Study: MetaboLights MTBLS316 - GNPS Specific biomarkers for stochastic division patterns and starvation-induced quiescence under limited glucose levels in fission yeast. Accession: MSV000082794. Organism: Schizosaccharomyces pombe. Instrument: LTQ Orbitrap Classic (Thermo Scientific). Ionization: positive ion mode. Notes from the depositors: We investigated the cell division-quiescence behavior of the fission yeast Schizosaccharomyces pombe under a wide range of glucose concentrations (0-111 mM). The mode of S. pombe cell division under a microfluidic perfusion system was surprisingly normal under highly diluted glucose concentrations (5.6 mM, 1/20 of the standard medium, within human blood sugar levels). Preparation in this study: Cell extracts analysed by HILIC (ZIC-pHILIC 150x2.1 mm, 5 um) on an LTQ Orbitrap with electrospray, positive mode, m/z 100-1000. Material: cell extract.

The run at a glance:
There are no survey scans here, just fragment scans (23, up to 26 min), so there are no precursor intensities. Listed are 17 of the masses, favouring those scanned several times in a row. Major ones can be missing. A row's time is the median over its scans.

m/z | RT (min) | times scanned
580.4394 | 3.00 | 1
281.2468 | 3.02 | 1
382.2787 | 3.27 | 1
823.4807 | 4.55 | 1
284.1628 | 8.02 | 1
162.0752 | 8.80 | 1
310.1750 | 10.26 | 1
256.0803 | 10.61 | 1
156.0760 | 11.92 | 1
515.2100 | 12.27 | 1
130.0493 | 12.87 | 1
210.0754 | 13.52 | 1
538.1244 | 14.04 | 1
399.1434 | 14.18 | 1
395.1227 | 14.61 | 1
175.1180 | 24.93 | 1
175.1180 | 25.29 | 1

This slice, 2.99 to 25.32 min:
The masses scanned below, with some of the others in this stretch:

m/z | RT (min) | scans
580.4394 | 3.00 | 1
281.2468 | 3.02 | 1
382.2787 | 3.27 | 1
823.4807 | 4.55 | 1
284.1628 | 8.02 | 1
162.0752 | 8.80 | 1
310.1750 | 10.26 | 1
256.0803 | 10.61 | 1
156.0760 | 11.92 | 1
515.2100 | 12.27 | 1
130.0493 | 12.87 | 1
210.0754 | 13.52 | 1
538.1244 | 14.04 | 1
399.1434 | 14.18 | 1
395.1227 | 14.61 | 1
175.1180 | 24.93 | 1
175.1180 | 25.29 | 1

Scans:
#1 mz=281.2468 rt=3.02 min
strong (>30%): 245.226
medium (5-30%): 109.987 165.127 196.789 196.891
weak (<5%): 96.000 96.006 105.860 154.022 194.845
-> Ion formula probably C18H33O2+. Confidence 0.82.
Peaks: 165.127: C11H17O+; 245.226: C18H29+ loss of 2 H2O

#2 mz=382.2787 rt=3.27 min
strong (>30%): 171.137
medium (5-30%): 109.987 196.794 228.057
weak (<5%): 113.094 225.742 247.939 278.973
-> Formula candidates: C18H40NO7+, score 0.40. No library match.

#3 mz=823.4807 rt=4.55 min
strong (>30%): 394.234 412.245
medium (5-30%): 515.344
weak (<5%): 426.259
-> Ion formula probably C36H77N2O14P2+. Another ion of the same compound would help confirm this. Confidence 0.57.
Peaks: 426.259: C19H41NO7P+

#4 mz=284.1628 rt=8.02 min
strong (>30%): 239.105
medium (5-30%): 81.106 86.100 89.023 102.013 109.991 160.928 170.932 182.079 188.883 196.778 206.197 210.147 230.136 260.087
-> Mass differences fit C2H7N to 239.105. Formula: undetermined. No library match.

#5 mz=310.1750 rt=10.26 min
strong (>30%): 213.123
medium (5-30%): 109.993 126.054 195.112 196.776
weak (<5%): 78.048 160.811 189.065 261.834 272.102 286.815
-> Formula candidates: C15H24N3O4+, score 0.16. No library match.

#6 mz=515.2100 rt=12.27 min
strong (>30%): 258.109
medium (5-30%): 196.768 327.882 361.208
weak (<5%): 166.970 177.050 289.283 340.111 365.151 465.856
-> The ion at 258.109 would be the monomer if this is a proton-bound dimer. Formula candidates: C21H37N2NaO9P+, score 0.13. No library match.

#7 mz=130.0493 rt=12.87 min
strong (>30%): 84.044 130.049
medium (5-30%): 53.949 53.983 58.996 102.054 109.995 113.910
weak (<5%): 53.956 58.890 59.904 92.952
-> Ion C5H8NO3+, likely [M+H]+ of C5H7NO3; structure open. Confidence 0.86.
Peaks: 84.044: C4H6NO+ loss of CH2O2; 102.054: C4H8NO2+ loss of CO; 130.049: precursor
Structure candidates for C5H7NO3 [M+H]+, most likely first: 1-Pyrroline-4-hydroxy-2-carboxylate, O=C(O)C1=NCC(O)C1: 8%; 4-Oxoproline, O=C1CNC(C(=O)O)C1: 5%; Pyroglutamic acid, O=C1CCC(C(=O)O)N1: 4%; not listed: 83%

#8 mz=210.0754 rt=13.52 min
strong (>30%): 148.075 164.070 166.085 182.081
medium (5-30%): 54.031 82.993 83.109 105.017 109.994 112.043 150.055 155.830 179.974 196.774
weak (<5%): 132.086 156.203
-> Ion C10H12NO4+, likely [M+H]+ of C10H11NO4; structure open. Confidence 0.89.
Peaks: 148.075: C9H10NO+ loss of CH2O3; 150.055: C8H8NO2+ loss of C2H4O2; 164.070: C9H10NO2+ loss of CH2O2; 166.085: C9H12NO2+ loss of CO2; 182.081: C9H12NO3+ loss of CO

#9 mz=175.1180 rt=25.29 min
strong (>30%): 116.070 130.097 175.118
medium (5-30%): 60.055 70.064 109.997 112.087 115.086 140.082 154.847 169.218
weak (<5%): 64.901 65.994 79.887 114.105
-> [M+H]+ of C6H14N4O2; best candidate, uncertain: Arginine, NC(N)=NCCCC(N)C(=O)O. Confidence 0.58. Likely class: Carboxylic acids and derivatives.
Peaks: 70.064: C4H8N+; 112.087: C5H10N3+ loss of CH5NO2; 115.086: C5H11N2O+ loss of CH4N2O; 116.070: C5H10NO2+ loss of CH5N3; 130.097: C5H12N3O+ loss of CH3NO; 140.082: C6H10N3O+ loss of H2O + NH3; 175.118: precursor
Structure candidates for C6H14N4O2 [M+H]+, most likely first: Arginine, NC(N)=NCCCC(N)C(=O)O: 58%; [1-amino-4-(diaminomethylideneamino)butyl] formate, NC(N)=NCCCC(N)OC=O: 4%; 3-amino-5-(diaminomethylideneamino)pentanoic acid, N=C(N)NCCC(N)CC(=O)O: 3%; not listed: 35%

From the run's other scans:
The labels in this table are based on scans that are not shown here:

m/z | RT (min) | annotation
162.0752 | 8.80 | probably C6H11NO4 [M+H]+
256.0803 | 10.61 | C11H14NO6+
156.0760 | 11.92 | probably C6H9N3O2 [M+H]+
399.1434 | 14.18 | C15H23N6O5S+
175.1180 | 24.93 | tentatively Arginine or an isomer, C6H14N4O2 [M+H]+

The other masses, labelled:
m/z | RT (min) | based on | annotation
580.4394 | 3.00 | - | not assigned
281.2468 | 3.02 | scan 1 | tentatively C18H33O2+
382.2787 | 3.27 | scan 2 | not assigned
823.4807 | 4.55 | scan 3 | tentatively C36H77N2O14P2+
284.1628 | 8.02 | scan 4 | not assigned
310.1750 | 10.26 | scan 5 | not assigned
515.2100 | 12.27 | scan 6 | not assigned
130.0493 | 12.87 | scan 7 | probably C5H7NO3 [M+H]+
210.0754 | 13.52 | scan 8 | probably C10H11NO4 [M+H]+
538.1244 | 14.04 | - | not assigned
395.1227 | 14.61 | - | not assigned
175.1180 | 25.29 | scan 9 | tentatively Arginine, C6H14N4O2 [M+H]+